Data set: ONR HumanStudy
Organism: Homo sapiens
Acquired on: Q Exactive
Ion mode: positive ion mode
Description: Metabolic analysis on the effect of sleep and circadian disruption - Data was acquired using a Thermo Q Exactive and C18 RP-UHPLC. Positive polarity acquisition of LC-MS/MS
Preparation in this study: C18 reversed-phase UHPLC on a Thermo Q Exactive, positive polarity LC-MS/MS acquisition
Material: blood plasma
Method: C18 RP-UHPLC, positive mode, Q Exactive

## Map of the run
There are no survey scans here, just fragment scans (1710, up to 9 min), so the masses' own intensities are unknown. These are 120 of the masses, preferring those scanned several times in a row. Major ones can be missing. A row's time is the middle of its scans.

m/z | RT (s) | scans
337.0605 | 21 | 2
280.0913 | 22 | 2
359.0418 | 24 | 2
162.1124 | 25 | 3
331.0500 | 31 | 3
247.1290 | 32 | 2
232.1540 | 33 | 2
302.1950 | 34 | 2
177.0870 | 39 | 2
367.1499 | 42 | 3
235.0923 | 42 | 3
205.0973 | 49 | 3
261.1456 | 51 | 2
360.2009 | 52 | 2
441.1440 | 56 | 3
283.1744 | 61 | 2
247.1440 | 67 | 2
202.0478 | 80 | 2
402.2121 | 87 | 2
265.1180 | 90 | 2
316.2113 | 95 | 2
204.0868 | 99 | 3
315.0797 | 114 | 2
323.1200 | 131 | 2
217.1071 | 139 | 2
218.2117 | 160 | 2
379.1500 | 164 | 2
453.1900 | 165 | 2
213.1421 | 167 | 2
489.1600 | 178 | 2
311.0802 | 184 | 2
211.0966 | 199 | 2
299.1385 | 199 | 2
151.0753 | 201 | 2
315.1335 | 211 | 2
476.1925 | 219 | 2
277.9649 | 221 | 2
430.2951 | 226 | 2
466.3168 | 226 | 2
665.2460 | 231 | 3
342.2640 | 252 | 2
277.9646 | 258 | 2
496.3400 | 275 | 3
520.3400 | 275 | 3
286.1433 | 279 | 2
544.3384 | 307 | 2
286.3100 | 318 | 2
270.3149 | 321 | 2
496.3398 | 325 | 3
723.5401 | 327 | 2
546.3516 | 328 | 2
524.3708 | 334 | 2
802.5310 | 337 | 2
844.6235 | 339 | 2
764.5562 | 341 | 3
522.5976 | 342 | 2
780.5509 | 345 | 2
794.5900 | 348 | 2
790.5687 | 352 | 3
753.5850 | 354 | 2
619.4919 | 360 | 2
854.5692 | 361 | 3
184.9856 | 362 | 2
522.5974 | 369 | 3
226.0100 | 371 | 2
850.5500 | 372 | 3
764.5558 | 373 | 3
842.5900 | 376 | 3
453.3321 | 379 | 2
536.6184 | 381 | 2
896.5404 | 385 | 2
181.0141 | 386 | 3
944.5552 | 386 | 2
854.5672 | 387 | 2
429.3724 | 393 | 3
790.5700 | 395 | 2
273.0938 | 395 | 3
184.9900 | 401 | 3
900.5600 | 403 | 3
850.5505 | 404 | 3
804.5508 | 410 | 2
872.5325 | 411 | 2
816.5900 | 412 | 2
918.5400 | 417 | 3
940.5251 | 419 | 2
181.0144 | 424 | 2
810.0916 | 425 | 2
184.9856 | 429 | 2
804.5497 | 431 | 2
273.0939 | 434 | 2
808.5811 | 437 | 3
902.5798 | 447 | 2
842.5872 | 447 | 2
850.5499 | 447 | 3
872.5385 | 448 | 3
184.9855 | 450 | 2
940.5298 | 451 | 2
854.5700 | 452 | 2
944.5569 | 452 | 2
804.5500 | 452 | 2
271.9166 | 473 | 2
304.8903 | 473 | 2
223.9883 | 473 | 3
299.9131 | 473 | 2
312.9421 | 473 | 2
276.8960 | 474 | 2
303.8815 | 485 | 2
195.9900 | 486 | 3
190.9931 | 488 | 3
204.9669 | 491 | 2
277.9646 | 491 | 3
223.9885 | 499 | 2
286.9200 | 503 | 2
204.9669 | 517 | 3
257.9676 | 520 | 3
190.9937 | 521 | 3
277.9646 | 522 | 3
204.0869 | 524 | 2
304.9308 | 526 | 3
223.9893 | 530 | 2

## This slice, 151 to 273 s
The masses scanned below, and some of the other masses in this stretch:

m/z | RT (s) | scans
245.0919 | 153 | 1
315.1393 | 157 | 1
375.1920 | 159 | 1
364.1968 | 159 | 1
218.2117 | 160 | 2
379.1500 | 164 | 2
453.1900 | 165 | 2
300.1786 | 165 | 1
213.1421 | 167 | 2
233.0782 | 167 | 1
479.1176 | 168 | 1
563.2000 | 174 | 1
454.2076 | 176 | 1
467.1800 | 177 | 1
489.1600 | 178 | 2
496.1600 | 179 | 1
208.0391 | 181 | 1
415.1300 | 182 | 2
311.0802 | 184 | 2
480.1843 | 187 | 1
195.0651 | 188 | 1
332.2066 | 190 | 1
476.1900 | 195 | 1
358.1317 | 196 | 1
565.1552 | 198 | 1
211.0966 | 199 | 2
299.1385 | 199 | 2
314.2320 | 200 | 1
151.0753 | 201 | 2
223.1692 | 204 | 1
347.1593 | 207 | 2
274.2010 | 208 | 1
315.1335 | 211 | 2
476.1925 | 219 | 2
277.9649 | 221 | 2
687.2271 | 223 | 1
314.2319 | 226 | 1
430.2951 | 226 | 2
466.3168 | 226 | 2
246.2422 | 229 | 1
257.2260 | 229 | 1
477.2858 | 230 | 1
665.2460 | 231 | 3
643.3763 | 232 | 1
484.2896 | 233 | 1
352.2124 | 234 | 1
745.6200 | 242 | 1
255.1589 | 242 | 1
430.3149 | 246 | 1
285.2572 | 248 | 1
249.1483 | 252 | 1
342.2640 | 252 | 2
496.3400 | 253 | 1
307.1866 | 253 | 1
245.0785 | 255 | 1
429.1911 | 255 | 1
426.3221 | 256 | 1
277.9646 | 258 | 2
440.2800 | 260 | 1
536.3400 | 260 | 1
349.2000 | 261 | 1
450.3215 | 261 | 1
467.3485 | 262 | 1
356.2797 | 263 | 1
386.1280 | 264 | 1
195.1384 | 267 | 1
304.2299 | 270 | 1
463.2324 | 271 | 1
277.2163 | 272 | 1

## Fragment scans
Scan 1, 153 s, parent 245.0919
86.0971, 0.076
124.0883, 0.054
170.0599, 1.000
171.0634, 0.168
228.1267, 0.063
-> Ion C13H13N2O3+, likely [M+H]+ of C13H12N2O3; structure open. Class: Carboxylic acids and derivatives.
Annotated peaks: m/z 170.0599 C11H8NO+
Candidates for C13H12N2O3 [M+H]+, with the chance of each: 0.21 2-[3-(1H-indol-2-yl)prop-2-enoylamino]acetic acid, O=C(O)CNC(=O)C=Cc1cc2ccccc2[nH]1; 0.20 Indolyl-3-acryloylglycine, O=C(O)CNC(=O)C=Cc1c[nH]c2ccccc12; 0.59 not listed

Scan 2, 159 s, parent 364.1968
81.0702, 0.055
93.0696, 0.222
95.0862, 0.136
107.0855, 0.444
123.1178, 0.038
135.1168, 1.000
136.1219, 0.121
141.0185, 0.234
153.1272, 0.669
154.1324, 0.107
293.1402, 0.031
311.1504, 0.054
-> Ion C16H30NO8+, likely [M+NH4]+ of C16H26O8; structure open.
Annotated peaks: m/z 81.0702 C6H9+; m/z 93.0696 C7H9+; m/z 95.0862 C7H11+; m/z 107.0855 C8H11+; m/z 135.1168 C10H15+; m/z 141.0185 C6H5O4+; m/z 153.1272 C10H17O+; m/z 311.1504 C16H23O6+

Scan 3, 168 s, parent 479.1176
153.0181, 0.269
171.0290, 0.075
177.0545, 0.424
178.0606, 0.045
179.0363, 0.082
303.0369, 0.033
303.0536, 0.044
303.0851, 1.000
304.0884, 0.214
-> Composition C22H23O12+; not identified further. Class: Flavonoids.
Annotated peaks: m/z 153.0181 C7H5O4+; m/z 171.0290 C7H7O5+; m/z 177.0545 C10H9O3+; m/z 303.0851 C16H15O6+

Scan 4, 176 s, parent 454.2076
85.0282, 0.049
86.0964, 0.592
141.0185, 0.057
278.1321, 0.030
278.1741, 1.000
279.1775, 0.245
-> Ion C22H32NO9+, likely [M+H]+ of C22H31NO9; structure open. Class: Organooxygen compounds.
Annotated peaks: m/z 85.0282 C4H5O2+; m/z 86.0964 C5H12N+; m/z 141.0185 C6H5O4+; m/z 278.1741 C16H24NO3+
Candidates for C22H31NO9 [M+H]+, with the chance of each: 0.12 O=C(O)C1OC(Oc2cc(CCCCC(=O)N3CCCCC3)ccc2O)C(O)C(O)C1O (in silico); 0.10 O=C(O)C1OC(Oc2ccc(CCCCC(=O)N3CCCCC3)cc2O)C(O)C(O)C1O (in silico); 0.78 not listed

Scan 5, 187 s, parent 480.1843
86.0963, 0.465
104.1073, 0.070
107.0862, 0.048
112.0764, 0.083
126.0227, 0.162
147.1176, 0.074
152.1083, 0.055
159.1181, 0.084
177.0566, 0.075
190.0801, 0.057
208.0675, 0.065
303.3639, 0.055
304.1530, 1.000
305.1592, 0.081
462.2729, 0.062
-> Best ion formula, uncertain: C21H31NNaO10+. This ion alone may not settle the call.
Annotated peaks: m/z 86.0963 C5H12N+; m/z 104.1073 C5H14NO+; m/z 107.0862 C8H11+; m/z 112.0764 C6H10NO+; m/z 147.1176 C11H15+; m/z 304.1530 C15H23NNaO4+

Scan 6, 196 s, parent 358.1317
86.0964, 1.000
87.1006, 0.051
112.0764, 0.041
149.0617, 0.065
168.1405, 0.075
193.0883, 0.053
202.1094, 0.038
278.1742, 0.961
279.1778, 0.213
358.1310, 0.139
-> Ion C16H24NO6S+, likely [M+H]+ of C16H23NO6S; structure open.
Annotated peaks: m/z 86.0964 C5H12N+; m/z 112.0764 C6H10NO+; m/z 278.1742 C16H24NO3+; m/z 358.1310 precursor
Candidates for C16H23NO6S [M+H]+, with the chance of each: 0.50 Desmethyltetrahydropiperine sulfate, O=C(CCCCc1ccc(O)c(OS(=O)(=O)O)c1)N1CCCCC1; 0.03 O=C(CCCCc1ccc(OS(=O)(=O)O)c(O)c1)N1CCCCC1 (in silico); 0.47 not listed

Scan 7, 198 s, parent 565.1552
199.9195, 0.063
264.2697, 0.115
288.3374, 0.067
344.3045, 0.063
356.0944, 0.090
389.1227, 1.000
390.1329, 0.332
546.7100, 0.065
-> Ion C26H29O14+, likely [M+H]+ of C26H28O14; structure open. Class: Flavonoids.
Annotated peaks: m/z 389.1227 C20H21O8+; m/z 390.1329 C20H22O8+•

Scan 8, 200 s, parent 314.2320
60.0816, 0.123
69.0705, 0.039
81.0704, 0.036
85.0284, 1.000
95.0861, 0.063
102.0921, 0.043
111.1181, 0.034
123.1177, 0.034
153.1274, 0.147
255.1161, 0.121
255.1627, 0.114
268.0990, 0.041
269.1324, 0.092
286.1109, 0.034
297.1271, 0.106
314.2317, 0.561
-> Composition C17H32NO4+; not identified further. Class: Fatty Acyls.
Annotated peaks: m/z 60.0816 C3H10N+; m/z 85.0284 C4H5O2+; m/z 95.0861 C7H11+; m/z 102.0921 C5H12NO+; m/z 153.1274 C10H17O+; m/z 314.2317 precursor

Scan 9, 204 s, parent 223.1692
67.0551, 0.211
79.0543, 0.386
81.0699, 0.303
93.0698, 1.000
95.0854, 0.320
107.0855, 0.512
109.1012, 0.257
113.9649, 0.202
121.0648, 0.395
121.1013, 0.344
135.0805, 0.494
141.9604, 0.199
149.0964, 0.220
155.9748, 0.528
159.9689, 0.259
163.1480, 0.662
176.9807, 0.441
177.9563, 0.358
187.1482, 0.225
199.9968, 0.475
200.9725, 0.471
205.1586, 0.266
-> Composition C14H23O2+; not identified further.
Annotated peaks: m/z 67.0551 C5H7+; m/z 79.0543 C6H7+; m/z 81.0699 C6H9+; m/z 93.0698 C7H9+; m/z 95.0854 C7H11+; m/z 107.0855 C8H11+; m/z 109.1012 C8H13+; m/z 121.0648 C8H9O+; m/z 121.1013 C9H13+; m/z 135.0805 C9H11O+; m/z 149.0964 C10H13O+; m/z 163.1480 C12H19+; m/z 187.1482 C14H19+; m/z 205.1586 C14H21O+

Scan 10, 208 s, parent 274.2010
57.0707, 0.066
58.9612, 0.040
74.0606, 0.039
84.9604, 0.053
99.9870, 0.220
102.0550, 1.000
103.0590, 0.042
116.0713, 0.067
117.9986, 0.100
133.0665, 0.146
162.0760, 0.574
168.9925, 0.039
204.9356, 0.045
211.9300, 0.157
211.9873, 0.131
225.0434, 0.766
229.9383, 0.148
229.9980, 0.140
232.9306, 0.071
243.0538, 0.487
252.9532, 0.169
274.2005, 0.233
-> Fragments with one fitting formula: 116.0713 C5H10NO2+, 102.0550 C4H8NO2+, 57.0707 C4H9+.

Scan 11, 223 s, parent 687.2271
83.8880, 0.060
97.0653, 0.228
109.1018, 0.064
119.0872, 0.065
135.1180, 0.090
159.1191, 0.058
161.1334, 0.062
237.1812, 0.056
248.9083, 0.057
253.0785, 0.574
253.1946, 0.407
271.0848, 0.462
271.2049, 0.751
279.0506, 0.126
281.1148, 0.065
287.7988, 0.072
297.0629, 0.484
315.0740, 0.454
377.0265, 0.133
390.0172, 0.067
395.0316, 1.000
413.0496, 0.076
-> Fragments with one fitting formula: 109.1018 C8H13+, 97.0653 C6H9O+.

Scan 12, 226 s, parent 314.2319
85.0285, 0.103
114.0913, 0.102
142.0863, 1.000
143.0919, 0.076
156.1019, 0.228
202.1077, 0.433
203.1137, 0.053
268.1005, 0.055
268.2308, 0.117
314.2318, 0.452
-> Composition C17H32NO4+; not identified further. Class: Carboxylic acids and derivatives.
Annotated peaks: m/z 85.0285 C4H5O2+; m/z 114.0913 C6H12NO+; m/z 142.0863 C7H12NO2+; m/z 156.1019 C8H14NO2+; m/z 202.1077 C9H16NO4+; m/z 314.2318 precursor

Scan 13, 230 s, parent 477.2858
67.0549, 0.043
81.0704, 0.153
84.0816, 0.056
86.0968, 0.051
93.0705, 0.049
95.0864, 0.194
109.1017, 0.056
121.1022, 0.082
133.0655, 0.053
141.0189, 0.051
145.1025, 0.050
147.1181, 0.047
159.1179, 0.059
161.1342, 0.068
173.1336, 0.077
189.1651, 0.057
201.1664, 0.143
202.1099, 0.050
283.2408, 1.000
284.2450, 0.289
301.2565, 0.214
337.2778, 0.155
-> Composition C27H41O7+; not identified further.
Annotated peaks: m/z 67.0549 C5H7+; m/z 81.0704 C6H9+; m/z 93.0705 C7H9+; m/z 95.0864 C7H11+; m/z 109.1017 C8H13+; m/z 133.0655 C9H9O+; m/z 141.0189 C6H5O4+; m/z 283.2408 C21H31+
Candidates, with the chance of each: 0.18 CC(OC1OC(C(=O)O)C(O)C(O)C1O)C1CCC2C3CC(O)C4CC(O)CCC4(C)C3CCC12C as [M+H-2H2O]+; 0.12 CC(=O)C1CCC2C3CCC4CC(OC5OC(C(=O)O)C(O)C(O)C5O)CCC4(C)C3CCC12C as [M+H-H2O]+ (in silico); 0.70 not listed

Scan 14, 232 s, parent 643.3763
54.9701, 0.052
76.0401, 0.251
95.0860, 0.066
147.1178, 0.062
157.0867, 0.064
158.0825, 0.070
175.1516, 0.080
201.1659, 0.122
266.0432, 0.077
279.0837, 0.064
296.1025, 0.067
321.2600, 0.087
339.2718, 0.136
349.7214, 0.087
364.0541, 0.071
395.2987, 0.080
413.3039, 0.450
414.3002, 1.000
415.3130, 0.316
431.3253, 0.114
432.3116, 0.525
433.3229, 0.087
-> Best ion formula, uncertain: C32H55N2O11+.
Annotated peaks: m/z 76.0401 C2H6NO2+; m/z 95.0860 C7H11+; m/z 157.0867 C8H13O3+; m/z 279.0837 C9H15N2O8+; m/z 395.2987 C20H43O7+; m/z 413.3039 C27H41O3+; m/z 414.3002 C26H40NO3+; m/z 415.3130 C29H39N2+; m/z 431.3253 C26H43N2O3+; m/z 432.3116 C26H42NO4+; m/z 433.3229 C29H41N2O+
Candidates for C32H51NO11 [M+NH4]+, with the chance of each: 0.20 Glycochenodeoxycholic acid 3-glucuronide, CC(CCC(=O)NCC(=O)O)C1CCC2C3C(O)CC4CC(OC5OC(C(=O)O)C(O)C(O)C5O)CCC4(C)C3CCC12C; 0.80 not listed

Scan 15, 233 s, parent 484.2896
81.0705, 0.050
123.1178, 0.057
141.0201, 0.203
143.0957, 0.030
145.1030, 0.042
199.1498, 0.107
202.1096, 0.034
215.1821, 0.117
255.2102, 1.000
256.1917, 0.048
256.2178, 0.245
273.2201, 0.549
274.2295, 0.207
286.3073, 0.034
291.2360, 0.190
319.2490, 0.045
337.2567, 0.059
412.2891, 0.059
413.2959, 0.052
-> Composition C25H42NO8+; not identified further. Class: Steroids and steroid derivatives.
Annotated peaks: m/z 81.0705 C6H9+; m/z 255.2102 C19H27+; m/z 256.1917 C14H26NO3+; m/z 256.2178 C19H28+•; m/z 273.2201 C19H29O+; m/z 274.2295 C19H30O+•; m/z 319.2490 C17H35O5+; m/z 337.2567 C17H37O6+

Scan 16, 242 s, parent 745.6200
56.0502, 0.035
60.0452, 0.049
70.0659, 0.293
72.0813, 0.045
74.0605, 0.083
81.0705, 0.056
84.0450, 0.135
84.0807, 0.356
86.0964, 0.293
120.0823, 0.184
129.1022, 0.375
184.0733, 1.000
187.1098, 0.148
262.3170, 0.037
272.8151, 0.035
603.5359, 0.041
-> sphingomyelin; SM 37:1;O2; C42H85N2O6P; [M+H]+.
Annotated peaks: m/z 60.0452 C2H6NO+; m/z 70.0659 C4H8N+; m/z 72.0813 C4H10N+; m/z 74.0605 C3H8NO+; m/z 81.0705 C6H9+; m/z 84.0450 C4H6NO+; m/z 84.0807 C5H10N+; m/z 86.0964 C5H12N+; m/z 129.1022 C6H13N2O+; m/z 184.0733 C5H15NO4P+

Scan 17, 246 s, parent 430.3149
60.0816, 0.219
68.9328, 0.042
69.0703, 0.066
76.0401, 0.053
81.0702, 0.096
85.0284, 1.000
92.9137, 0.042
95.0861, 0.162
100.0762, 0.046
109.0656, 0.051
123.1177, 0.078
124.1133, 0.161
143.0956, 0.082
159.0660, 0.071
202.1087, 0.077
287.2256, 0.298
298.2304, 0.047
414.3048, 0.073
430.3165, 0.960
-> Level 3: CAR 16:1;O2 | C23H43NO6 | [M+H]+. Only the carbons, unsaturation and extra oxygens of the chain are known.
Annotated peaks: m/z 60.0816 C3H10N+; m/z 69.0703 C5H9+; m/z 76.0401 C2H6NO2+; m/z 81.0702 C6H9+; m/z 85.0284 C4H5O2+; m/z 95.0861 C7H11+; m/z 100.0762 C5H10NO+; m/z 109.0656 C7H9O+; m/z 123.1177 C9H15+; m/z 159.0660 C7H11O4+; m/z 430.3165 precursor

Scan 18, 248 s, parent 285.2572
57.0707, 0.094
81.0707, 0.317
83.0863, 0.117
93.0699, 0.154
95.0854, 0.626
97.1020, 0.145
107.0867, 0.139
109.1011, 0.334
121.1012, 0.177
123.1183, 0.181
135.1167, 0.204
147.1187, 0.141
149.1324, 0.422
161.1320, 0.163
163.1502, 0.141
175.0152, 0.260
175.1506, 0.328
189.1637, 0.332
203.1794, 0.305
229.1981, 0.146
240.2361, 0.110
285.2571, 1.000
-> Composition C21H33+; not identified further.
Annotated peaks: m/z 57.0707 C4H9+; m/z 81.0707 C6H9+; m/z 83.0863 C6H11+; m/z 93.0699 C7H9+; m/z 95.0854 C7H11+; m/z 97.1020 C7H13+; m/z 109.1011 C8H13+; m/z 121.1012 C9H13+; m/z 135.1167 C10H15+; m/z 149.1324 C11H17+; m/z 161.1320 C12H17+; m/z 189.1637 C14H21+; m/z 203.1794 C15H23+; m/z 285.2571 precursor

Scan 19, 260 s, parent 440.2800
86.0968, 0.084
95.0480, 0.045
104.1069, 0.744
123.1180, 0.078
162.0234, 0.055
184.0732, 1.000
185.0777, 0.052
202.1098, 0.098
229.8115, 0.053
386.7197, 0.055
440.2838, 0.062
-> [M+H]+ of LPC 12:0, C20H42NO7P.
Annotated peaks: m/z 86.0968 C5H12N+; m/z 104.1069 C5H14NO+; m/z 184.0732 C5H15NO4P+

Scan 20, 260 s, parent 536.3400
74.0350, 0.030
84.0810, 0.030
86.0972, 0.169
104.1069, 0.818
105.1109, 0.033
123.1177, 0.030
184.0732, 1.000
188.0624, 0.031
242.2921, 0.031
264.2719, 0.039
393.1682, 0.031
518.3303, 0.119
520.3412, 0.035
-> Precursor ion composition C30H50NO5S+; no structure assigned.
Annotated peaks: m/z 86.0972 C5H12N+; m/z 104.1069 C5H14NO+; m/z 518.3303 C30H48NO4S+

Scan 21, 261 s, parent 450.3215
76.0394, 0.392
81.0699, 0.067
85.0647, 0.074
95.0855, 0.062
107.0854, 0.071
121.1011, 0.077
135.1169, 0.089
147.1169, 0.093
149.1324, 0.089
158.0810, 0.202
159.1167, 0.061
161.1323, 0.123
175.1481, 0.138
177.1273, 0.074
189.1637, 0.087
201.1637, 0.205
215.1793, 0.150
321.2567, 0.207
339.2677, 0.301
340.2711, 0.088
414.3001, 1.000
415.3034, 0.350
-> Neutral formula C26H43NO5 ([M+H]+); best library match Glycoursodeoxycholic acid, SMILES C1C(O)C2C(CCC3(C)C(C(C)CCC(=O)NCC(=O)O)CCC23)C2(C)CCC(O)CC12. Compound class: Lipids and lipid-like molecules / Steroids and steroid derivatives.
Annotated peaks: m/z 76.0394 C2H6NO2+; m/z 81.0699 C6H9+; m/z 85.0647 C5H9O+; m/z 95.0855 C7H11+; m/z 107.0854 C8H11+; m/z 121.1011 C9H13+; m/z 135.1169 C10H15+; m/z 147.1169 C11H15+; m/z 149.1324 C11H17+; m/z 158.0810 C7H12NO3+; m/z 159.1167 C12H15+; m/z 161.1323 C12H17+; m/z 175.1481 C13H19+; m/z 177.1273 C12H17O+; m/z 189.1637 C14H21+; m/z 201.1637 C15H21+; m/z 215.1793 C16H23+; m/z 321.2567 C24H33+; m/z 339.2677 C24H35O+; m/z 414.3001 C26H40NO3+

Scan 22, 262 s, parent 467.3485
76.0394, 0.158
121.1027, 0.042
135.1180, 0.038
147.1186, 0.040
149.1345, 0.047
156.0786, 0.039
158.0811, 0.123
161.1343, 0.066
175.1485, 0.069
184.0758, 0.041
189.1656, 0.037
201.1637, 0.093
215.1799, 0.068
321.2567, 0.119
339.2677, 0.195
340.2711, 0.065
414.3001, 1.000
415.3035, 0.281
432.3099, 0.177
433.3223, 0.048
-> Appears at about the same time as scan 21, and the two masses fit one molecule, C26H43NO5, as [M+H]+ there and [M+NH4]+ here. Formula C26H43NO5, ion [M+NH4]+. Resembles Glycoursodeoxycholic acid (CC(CCC(=O)NCC(=O)O)C1CCC2C3C(O)CC4CC(O)CCC4(C)C3CCC12C) but not peak for peak; possibly an isomer.
Annotated peaks: m/z 76.0394 C2H6NO2+; m/z 158.0811 C7H12NO3+; m/z 175.1485 C13H19+; m/z 201.1637 C15H21+; m/z 215.1799 C16H23+; m/z 321.2567 C24H33+; m/z 339.2677 C24H35O+; m/z 414.3001 C26H40NO3+; m/z 432.3099 C26H42NO4+

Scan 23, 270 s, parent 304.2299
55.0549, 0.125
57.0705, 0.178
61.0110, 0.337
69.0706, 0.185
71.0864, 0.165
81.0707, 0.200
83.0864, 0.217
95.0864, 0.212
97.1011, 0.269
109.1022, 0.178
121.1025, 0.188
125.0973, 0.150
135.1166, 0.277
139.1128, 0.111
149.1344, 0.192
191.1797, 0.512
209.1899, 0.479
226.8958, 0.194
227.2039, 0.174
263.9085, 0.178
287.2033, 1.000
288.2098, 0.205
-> Composition C16H34NO2S+; not identified further.
Annotated peaks: m/z 55.0549 C4H7+; m/z 57.0705 C4H9+; m/z 61.0110 C2H5S+; m/z 69.0706 C5H9+; m/z 71.0864 C5H11+; m/z 81.0707 C6H9+; m/z 83.0864 C6H11+; m/z 95.0864 C7H11+; m/z 97.1011 C7H13+; m/z 135.1166 C10H15+; m/z 191.1797 C14H23+; m/z 209.1899 C14H25O+; m/z 287.2033 C16H31O2S+

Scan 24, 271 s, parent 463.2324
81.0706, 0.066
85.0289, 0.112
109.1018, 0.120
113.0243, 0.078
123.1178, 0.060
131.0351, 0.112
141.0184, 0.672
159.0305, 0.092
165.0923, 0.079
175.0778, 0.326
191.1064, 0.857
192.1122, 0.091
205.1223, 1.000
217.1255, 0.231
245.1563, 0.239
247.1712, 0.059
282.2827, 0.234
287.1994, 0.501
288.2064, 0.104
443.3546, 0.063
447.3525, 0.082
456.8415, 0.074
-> Mass differences fit C6H8O6 to 287.1994. Fragments with one fitting formula: 109.1018 C8H13+, 85.0289 C4H5O2+, 81.0706 C6H9+.

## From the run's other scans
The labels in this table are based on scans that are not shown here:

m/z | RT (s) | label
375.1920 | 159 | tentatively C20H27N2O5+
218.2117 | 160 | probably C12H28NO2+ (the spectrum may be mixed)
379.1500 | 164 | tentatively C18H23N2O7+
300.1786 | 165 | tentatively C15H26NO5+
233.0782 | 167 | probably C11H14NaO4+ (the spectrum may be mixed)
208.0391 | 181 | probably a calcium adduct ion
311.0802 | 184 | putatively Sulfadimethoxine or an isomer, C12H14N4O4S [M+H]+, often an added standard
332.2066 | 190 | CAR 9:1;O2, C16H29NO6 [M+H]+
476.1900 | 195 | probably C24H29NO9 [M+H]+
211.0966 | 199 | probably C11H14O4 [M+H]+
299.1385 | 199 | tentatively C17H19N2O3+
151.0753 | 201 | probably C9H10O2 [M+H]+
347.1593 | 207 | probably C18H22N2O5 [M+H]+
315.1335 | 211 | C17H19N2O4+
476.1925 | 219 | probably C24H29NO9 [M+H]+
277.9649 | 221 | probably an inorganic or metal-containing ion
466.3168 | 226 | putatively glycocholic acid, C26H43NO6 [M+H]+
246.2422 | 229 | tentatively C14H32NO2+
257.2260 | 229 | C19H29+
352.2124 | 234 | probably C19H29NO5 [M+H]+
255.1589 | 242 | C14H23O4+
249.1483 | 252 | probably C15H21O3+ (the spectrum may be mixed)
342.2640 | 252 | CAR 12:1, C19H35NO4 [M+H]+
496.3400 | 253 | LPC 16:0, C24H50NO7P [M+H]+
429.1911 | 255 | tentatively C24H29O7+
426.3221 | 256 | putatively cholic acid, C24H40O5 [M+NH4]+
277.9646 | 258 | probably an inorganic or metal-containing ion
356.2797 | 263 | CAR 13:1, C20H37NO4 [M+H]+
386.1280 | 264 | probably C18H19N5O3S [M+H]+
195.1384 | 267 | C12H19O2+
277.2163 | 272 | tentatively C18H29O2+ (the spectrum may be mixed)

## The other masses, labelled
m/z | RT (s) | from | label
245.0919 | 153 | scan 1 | probably C13H12N2O3 [M+H]+
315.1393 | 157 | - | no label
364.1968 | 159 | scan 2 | probably C16H26O8 [M+NH4]+
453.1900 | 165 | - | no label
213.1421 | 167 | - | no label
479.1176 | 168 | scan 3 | C22H23O12+
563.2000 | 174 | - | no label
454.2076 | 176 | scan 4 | probably C22H31NO9 [M+H]+
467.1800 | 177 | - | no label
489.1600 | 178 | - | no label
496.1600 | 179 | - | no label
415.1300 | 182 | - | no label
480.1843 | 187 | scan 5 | tentatively C21H31NNaO10+
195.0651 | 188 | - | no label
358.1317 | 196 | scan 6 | probably C16H23NO6S [M+H]+
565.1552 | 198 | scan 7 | probably C26H28O14 [M+H]+
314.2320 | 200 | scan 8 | C17H32NO4+
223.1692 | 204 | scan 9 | C14H23O2+
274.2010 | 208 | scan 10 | no label
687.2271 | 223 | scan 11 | no label
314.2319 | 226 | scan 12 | C17H32NO4+
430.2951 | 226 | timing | probably [M+H-2H2O]+ of the molecule that gives 466.3168 (putatively glycocholic acid)
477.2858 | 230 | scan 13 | C27H41O7+
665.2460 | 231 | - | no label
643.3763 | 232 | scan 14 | tentatively C32H55N2O11+
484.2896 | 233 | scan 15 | C25H42NO8+
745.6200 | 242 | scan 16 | SM 37:1;O2, C42H85N2O6P [M+H]+
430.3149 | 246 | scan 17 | CAR 16:1;O2, C23H43NO6 [M+H]+
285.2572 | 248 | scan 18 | C21H33+
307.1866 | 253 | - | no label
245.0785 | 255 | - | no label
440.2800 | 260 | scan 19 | LPC 12:0, C20H42NO7P [M+H]+, often an added standard
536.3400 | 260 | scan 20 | C30H50NO5S+
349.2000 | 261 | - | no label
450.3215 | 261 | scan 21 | putatively Glycoursodeoxycholic acid, C26H43NO5 [M+H]+
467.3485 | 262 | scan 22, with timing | probably [M+NH4]+ of the molecule that gives 450.3215 (putatively Glycoursodeoxycholic acid)
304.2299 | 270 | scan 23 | C16H34NO2S+
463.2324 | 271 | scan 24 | no label

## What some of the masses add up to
- At 226 s, 2 masses probably come from one molecule, putatively glycocholic acid (C26H43NO6): 466.3168 [M+H]+ and 430.2951 [M+H-2H2O]+.
- At 261 s, 2 masses probably come from one molecule, putatively Glycoursodeoxycholic acid (C26H43NO5): 450.3215 [M+H]+ and 467.3485 [M+NH4]+.